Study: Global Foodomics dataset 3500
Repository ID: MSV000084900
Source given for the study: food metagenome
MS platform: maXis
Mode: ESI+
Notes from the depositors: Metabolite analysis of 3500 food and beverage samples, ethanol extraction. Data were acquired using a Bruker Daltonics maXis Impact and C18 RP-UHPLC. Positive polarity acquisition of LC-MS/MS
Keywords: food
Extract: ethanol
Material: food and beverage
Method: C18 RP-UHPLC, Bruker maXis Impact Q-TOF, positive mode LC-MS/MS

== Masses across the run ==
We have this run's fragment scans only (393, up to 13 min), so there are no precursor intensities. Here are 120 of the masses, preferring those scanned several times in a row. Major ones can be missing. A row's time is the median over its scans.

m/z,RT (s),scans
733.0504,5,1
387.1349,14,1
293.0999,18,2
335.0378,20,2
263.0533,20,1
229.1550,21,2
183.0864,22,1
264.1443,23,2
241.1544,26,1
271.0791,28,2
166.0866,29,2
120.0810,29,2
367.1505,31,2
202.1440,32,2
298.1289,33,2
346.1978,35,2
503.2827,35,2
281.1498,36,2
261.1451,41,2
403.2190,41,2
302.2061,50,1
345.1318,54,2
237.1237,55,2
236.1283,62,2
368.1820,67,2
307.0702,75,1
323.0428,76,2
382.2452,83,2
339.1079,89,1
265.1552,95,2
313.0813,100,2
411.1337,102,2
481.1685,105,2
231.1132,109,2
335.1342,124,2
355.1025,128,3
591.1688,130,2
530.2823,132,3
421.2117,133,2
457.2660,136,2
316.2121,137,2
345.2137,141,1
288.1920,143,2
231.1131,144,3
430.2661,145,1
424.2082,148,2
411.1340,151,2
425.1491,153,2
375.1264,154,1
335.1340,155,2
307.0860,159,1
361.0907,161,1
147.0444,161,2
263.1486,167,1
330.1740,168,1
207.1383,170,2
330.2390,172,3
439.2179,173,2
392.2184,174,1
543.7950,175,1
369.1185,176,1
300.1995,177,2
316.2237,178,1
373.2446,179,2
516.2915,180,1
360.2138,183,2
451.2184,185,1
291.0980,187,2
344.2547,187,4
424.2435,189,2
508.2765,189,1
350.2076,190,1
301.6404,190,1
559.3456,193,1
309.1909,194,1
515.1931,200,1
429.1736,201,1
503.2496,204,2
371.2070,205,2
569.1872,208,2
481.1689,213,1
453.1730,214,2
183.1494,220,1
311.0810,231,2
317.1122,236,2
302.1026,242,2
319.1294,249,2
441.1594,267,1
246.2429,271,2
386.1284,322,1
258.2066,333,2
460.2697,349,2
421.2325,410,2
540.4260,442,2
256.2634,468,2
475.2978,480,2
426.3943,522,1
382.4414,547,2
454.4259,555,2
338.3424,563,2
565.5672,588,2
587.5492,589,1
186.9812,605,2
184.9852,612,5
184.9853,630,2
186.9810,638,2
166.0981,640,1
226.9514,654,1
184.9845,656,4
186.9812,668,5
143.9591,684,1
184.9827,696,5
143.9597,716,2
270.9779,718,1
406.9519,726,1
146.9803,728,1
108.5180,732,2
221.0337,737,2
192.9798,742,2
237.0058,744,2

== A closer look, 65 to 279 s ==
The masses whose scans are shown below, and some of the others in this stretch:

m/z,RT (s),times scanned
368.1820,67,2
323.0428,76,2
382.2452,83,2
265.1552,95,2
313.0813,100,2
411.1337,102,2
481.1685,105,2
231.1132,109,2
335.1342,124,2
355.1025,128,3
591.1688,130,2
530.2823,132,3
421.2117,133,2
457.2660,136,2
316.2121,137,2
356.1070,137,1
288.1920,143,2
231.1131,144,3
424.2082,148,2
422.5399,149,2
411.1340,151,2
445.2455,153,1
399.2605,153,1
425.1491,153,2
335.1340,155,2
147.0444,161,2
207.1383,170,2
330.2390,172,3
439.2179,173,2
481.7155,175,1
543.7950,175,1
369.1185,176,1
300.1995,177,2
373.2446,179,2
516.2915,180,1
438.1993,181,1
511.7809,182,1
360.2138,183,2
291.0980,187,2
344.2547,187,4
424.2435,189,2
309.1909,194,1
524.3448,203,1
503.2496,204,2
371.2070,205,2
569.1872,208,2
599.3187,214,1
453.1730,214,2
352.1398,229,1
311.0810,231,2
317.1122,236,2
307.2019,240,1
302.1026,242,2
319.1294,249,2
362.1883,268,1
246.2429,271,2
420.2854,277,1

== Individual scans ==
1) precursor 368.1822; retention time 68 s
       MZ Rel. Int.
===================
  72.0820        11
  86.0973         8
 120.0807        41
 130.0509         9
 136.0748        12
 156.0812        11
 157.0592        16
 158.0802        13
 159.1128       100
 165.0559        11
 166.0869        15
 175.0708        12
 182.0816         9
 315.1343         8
Tentative composition C17H26N3O6+. Estimated probability 0.68.
Fragment ions:
- 86.0973 C5H12N+
- 120.0807 C8H10N+
- 130.0509 C5H8NO3+
- 156.0812 C11H10N+
- 159.1128 C7H15N2O2+
- 165.0559 C9H9O3+
- 166.0869 C9H12NO2+
- 175.0708 C6H11N2O4+
- 182.0816 C9H12NO3+
- 315.1343 C17H19N2O4+

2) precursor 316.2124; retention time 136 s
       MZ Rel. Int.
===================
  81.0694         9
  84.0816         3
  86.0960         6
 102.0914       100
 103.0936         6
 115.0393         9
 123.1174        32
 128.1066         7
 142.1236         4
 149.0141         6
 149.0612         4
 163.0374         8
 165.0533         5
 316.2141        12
Ion C16H30NO5+, likely [M+H]+ of C16H29NO5; structure open. Estimated probability 0.89. Class: Fatty Acyls.
Fragment ions:
- 81.0694 C6H9+
- 86.0960 C5H12N+
- 102.0914 C5H12NO+
- 115.0393 C5H7O3+
- 123.1174 C9H15+
- 128.1066 C7H14NO+
- 316.2141 precursor
Candidates for C16H29NO5 [M+H]+, with the chance of each:
- COC(=O)CCC(=O)OCCN1C(C)(C)CC(O)CC1(C)C: 11%
- CC1(C)CC(OC(=O)CCCC(=O)O)CC(C)(C)N1CCO (in silico): 3%
- COC(=O)CCC(=O)OC1CC(C)(C)N(CCO)C(C)(C)C1 (in silico): 3%
- other: 83%

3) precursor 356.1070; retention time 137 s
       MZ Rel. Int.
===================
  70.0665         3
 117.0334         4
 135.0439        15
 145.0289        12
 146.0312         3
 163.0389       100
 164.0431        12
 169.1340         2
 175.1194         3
Formula candidates: C12H19N3NaO8+ 0.48.

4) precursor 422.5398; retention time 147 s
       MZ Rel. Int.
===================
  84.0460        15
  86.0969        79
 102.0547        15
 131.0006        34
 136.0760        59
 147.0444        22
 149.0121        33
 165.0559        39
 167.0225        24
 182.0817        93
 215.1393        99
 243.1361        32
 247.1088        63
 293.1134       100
By mass alone: 136.0760 C8H10NO+, 102.0547 C4H8NO2+, 86.0969 C5H12N+. Often a marker: 136.0760 (tyrosine immonium), 86.0969 (leucine or isoleucine immonium); isomers are possible.

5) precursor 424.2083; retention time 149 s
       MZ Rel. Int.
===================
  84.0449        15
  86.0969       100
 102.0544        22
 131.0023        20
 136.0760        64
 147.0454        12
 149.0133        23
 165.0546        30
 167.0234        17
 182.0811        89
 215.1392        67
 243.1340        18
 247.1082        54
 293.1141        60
[M+H]+ of C20H29N3O7; a weak lead is Ile-Glu-Tyr, CCC(C)C(N)C(=O)NC(CCC(=O)O)C(=O)NC(Cc1ccc(O)cc1)C(=O)O or something close to it. Estimated probability 0.52.
Fragment ions:
- 84.0449 C4H6NO+
- 86.0969 C5H12N+
- 102.0544 C4H8NO2+
- 136.0760 C8H10NO+
- 165.0546 C9H9O3+
- 182.0811 C9H12NO3+
- 215.1392 C10H19N2O3+
- 243.1340 C11H19N2O4+
- 247.1082 C13H15N2O3+
- 293.1141 C14H17N2O5+
Candidates for C20H29N3O7 [M+H]+, with the chance of each:
- Ile-Glu-Tyr, CCC(C)C(N)C(=O)NC(CCC(=O)O)C(=O)NC(Cc1ccc(O)cc1)C(=O)O: 19%
- Leu-Glu-Tyr, CC(C)CC(N)C(=O)NC(CCC(=O)O)C(=O)NC(Cc1ccc(O)cc1)C(=O)O: 6%
- other: 75%

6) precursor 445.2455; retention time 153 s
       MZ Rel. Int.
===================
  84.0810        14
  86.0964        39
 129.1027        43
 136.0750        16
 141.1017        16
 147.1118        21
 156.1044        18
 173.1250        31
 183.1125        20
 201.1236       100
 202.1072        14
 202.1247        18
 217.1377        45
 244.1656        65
By mass alone: 129.1027 C6H13N2O+, 86.0964 C5H12N+, 84.0810 C5H10N+. Often a marker: 86.0964 (leucine or isoleucine immonium); isomers are possible.

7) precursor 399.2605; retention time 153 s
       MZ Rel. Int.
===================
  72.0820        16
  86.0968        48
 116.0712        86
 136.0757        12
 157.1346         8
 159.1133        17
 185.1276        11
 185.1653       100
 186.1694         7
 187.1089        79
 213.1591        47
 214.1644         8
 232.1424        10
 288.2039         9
[M+H]+ of C19H34N4O5; a weak lead is CCC(C)C(N)C(=O)NC(C)C(=O)NC(C(=O)N1CCCC1C(=O)O)C(C)C or something close to it. Estimated probability 0.50.
Fragment ions:
- 86.0968 C5H12N+
- 116.0712 C5H10NO2+
- 136.0757 C8H10NO+
- 157.1346 C8H17N2O+
- 159.1133 C7H15N2O2+
- 185.1653 C10H21N2O+
- 187.1089 C8H15N2O3+

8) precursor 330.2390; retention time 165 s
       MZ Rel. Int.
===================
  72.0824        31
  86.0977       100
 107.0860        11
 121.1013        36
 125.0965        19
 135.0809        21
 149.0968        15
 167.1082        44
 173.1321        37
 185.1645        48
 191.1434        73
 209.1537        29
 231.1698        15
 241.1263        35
Ion C16H32N3O4+, likely [M+H]+ of C16H31N3O4; structure open. Estimated probability 0.98.
Fragment ions:
- 107.0860 C8H11+
- 121.1013 C9H13+
- 125.0965 C8H13O+
- 135.0809 C9H11O+
- 149.0968 C10H13O+
- 173.1321 C13H17+
- 185.1645 C10H21N2O+
- 191.1434 C13H19O+
- 209.1537 C13H21O2+
Candidates for C16H31N3O4 [M+H]+, with the chance of each:
- Leu-Val-Val, CC(C)CC(N)C(=O)NC(C(=O)NC(C(=O)O)C(C)C)C(C)C: 11%
- other: 89%

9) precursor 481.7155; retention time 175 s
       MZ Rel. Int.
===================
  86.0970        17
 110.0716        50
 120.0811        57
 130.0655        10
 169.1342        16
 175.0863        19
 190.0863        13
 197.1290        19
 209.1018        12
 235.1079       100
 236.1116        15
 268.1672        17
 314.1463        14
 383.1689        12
By mass alone: 169.1342 C9H17N2O+, 130.0655 C9H8N+, 120.0811 C8H10N+, 110.0716 C5H8N3+, 86.0970 C5H12N+. Often a marker: 120.0811 (phenylalanine immonium), 110.0716 (histidine immonium), 86.0970 (leucine or isoleucine immonium); isomers are possible.

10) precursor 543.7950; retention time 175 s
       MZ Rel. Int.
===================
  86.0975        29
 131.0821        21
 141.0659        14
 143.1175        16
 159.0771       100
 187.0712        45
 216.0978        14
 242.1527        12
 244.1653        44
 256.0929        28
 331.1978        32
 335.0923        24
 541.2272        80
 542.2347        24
By mass alone: 159.0771 C6H11N2O3+, 141.0659 C6H9N2O2+, 131.0821 C5H11N2O2+.

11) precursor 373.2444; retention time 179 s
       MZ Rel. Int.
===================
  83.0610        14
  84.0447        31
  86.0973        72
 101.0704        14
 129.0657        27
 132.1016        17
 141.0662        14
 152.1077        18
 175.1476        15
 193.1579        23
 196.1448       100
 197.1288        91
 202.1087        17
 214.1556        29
Ion C17H33N4O5+, likely [M+H]+ of C17H32N4O5; structure open. Estimated probability 0.95.
Fragment ions:
- 83.0610 C4H7N2+
- 84.0447 C4H6NO+
- 86.0973 C5H12N+
- 101.0704 C4H9N2O+
- 129.0657 C5H9N2O2+
- 132.1016 C6H14NO2+
- 141.0662 C6H9N2O2+
- 152.1077 C9H14NO+
- 175.1476 C13H19+
- 193.1579 C11H19N3+•
- 196.1448 C10H18N3O+
- 197.1288 C10H17N2O2+
- 202.1087 C9H16NO4+
- 214.1556 C10H20N3O2+
Candidates for C17H32N4O5 [M+H]+, with the chance of each:
- Gln-Ile-Leu, CCC(C)C(NC(=O)C(N)CCC(N)=O)C(=O)NC(CC(C)C)C(=O)O: 13%
- Gln-Leu-Leu, CC(C)CC(NC(=O)C(CC(C)C)NC(=O)C(N)CCC(N)=O)C(=O)O: 12%
- Gln-Leu-Ile, CCC(C)C(NC(=O)C(CC(C)C)NC(=O)C(N)CCC(N)=O)C(=O)O: 8%
- Gln-Ile-Ile, CCC(C)C(NC(=O)C(NC(=O)C(N)CCC(N)=O)C(C)CC)C(=O)O: 6%
- other: 61%

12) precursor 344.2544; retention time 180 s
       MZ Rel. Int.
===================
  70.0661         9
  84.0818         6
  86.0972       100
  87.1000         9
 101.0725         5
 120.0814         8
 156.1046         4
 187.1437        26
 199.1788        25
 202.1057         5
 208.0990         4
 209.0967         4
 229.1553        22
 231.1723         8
Ion C17H34N3O4+, likely [M+H]+ of C17H33N3O4; structure open. This scan alone may not settle the call. Estimated probability 0.84.
Fragment ions:
- 70.0661 C4H8N+
- 84.0818 C5H10N+
- 86.0972 C5H12N+
- 120.0814 C8H10N+
- 187.1437 C9H19N2O2+
- 229.1553 C11H21N2O3+
Candidates for C17H33N3O4 [M+H]+, with the chance of each:
- Ile-Ile-Val, CCC(C)C(N)C(=O)NC(C(=O)NC(C(=O)O)C(C)C)C(C)CC: 15%
- Leu-Ile-Val, CCC(C)C(NC(=O)C(N)CC(C)C)C(=O)NC(C(=O)O)C(C)C: 6%
- Ile-Leu-Val, CCC(C)C(N)C(=O)NC(CC(C)C)C(=O)NC(C(=O)O)C(C)C: 5%
- Leu-Leu-Val, CC(C)CC(N)C(=O)NC(CC(C)C)C(=O)NC(C(=O)O)C(C)C: 4%
- other: 70%

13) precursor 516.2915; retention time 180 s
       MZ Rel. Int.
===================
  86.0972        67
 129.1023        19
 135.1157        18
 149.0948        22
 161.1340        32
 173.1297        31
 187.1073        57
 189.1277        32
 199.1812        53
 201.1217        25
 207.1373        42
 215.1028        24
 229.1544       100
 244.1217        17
By mass alone: 129.1023 C6H13N2O+.

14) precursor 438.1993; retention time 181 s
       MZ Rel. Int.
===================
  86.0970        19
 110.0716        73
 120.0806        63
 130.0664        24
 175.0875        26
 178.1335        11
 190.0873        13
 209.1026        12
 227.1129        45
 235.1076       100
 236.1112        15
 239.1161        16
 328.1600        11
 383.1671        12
By mass alone: 120.0806 C8H10N+, 110.0716 C5H8N3+, 86.0970 C5H12N+. Often a marker: 120.0806 (phenylalanine immonium), 110.0716 (histidine immonium), 86.0970 (leucine or isoleucine immonium); isomers are possible.

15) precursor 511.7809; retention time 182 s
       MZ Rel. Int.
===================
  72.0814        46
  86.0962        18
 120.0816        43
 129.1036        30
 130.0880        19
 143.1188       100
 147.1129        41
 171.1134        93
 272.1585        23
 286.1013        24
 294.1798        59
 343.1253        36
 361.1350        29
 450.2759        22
By mass alone: 171.1134 C8H15N2O2+, 147.1129 C6H15N2O2+, 86.0962 C5H12N+, 72.0814 C4H10N+. Often a marker: 86.0962 (leucine or isoleucine immonium); isomers are possible.

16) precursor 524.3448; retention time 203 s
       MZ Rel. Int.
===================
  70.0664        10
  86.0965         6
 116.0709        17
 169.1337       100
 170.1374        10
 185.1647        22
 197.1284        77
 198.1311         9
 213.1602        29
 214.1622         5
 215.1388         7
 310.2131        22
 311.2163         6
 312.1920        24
[M+H]+ of C26H45N5O6; a weak lead is CC(C)CC(NC(=O)C(N)C(C)C)C(=O)N1CCCC1C(=O)NC(C(=O)N1CCCC1C(=O)O)C(C)C or something close to it. Estimated probability 0.59.
Fragment ions:
- 86.0965 C5H12N+
- 116.0709 C5H10NO2+
- 169.1337 C9H17N2O+
- 185.1647 C10H21N2O+
- 197.1284 C10H17N2O2+
- 213.1602 C11H21N2O2+
- 215.1388 C10H19N2O3+
- 310.2131 C16H28N3O3+
- 312.1920 C15H26N3O4+

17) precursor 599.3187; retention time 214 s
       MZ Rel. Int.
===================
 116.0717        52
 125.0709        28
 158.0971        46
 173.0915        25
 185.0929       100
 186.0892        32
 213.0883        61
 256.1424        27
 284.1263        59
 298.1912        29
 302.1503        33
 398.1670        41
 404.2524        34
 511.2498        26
By mass alone: 158.0971 C11H12N+, 125.0709 C6H9N2O+.

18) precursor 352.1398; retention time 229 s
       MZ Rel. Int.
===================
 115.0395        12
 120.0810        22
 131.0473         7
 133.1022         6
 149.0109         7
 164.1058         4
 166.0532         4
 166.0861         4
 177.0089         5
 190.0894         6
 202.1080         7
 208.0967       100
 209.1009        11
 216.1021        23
Ion C17H22NO7+, likely [M+H]+ of C17H21NO7; structure open. Estimated probability 0.73.
Fragment ions:
- 115.0395 C5H7O3+
- 120.0810 C8H10N+
- 133.1022 C10H13+
- 166.0861 C9H12NO2+
- 202.1080 C9H16NO4+
- 208.0967 C11H14NO3+
- 216.1021 C13H14NO2+

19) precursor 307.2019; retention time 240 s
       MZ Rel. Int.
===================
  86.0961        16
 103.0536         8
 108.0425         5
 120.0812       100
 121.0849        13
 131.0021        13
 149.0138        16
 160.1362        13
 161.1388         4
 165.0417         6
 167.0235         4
By mass alone: 120.0812 C8H10N+, 86.0961 C5H12N+. Often a marker: 120.0812 (phenylalanine immonium), 86.0961 (leucine or isoleucine immonium); isomers are possible. Formula candidates: C17H27N2O3+ 0.50.

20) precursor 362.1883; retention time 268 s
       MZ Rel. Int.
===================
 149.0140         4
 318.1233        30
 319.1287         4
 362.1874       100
Tentative composition C22H24N3O2+. Estimated probability 0.51.
Fragment ions:
- 318.1233 C19H16N3O2+
- 362.1874 precursor
Candidates, with the chance of each:
- 7-(diethylamino)-3-(1-ethylbenzimidazol-2-yl)chromen-2-one, CCN(CC)c1ccc2cc(-c3nc4ccccc4n3CC)c(=O)oc2c1 as [M+H]+: 7%
- CCN(CC)c1ccc2cc(-c3n(C)c4ccccc4[n+]3C)c(=O)oc2c1 as [M]+: 5%
- other: 88%

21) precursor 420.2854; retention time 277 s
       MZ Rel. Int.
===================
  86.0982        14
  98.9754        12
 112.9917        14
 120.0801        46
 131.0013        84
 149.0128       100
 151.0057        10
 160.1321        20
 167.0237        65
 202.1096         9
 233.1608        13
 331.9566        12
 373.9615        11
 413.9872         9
Ion C23H38N3O4+, likely [M+H]+ of C23H37N3O4; structure open. Some main peaks are unassigned, so the spectrum may be mixed.

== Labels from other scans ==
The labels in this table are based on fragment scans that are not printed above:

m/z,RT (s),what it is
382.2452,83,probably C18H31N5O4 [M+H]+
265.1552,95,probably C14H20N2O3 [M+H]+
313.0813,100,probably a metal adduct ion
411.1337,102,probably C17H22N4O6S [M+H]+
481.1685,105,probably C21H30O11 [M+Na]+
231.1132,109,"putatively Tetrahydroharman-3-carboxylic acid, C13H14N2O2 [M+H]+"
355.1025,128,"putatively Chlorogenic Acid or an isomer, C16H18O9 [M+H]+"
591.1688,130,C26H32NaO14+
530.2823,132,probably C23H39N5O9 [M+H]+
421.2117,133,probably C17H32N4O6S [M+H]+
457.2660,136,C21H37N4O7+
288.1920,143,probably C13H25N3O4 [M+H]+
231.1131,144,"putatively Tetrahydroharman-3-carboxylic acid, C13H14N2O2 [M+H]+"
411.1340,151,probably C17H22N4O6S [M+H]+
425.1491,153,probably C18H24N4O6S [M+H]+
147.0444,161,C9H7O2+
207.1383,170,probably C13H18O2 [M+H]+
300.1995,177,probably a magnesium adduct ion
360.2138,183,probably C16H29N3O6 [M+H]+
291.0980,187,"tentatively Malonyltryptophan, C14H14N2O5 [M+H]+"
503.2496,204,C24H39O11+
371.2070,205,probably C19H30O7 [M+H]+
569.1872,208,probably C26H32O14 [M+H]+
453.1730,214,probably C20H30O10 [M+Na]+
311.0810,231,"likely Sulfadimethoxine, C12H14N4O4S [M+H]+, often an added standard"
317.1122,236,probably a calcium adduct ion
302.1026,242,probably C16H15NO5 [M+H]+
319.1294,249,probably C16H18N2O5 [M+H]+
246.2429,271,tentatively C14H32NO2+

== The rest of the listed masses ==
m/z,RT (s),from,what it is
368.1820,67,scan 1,tentatively C17H26N3O6+
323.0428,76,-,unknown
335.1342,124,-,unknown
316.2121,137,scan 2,probably C16H29NO5 [M+H]+
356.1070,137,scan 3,unknown
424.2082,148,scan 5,"tentatively Ile-Glu-Tyr or an isomer, C20H29N3O7 [M+H]+"
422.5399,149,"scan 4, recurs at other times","unknown (perhaps background, or a peak's tail)"
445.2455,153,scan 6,unknown
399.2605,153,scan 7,"tentatively CCC(C)C(N)C(=O)NC(C)C(=O)NC(C(=O)N1CCCC1C(=O)O)C(C)C or an isomer, C19H34N4O5 [M+H]+"
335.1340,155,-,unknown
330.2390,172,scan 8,probably C16H31N3O4 [M+H]+
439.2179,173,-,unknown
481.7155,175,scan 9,unknown
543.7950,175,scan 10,unknown
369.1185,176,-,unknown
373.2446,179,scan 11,probably C17H32N4O5 [M+H]+
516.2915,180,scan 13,unknown
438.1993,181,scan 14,unknown
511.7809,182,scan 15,unknown
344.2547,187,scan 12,probably C17H33N3O4 [M+H]+
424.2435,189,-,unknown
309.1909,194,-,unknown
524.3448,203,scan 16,"tentatively CC(C)CC(NC(=O)C(N)C(C)C)C(=O)N1CCCC1C(=O)NC(C(=O)N1CCCC1C(=O)O)C(C)C or an isomer, C26H45N5O6 [M+H]+"
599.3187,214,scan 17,unknown
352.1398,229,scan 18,probably C17H21NO7 [M+H]+
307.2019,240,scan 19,unknown
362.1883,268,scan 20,tentatively C22H24N3O2+
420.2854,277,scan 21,probably C23H37N3O4 [M+H]+ (the spectrum may be mixed)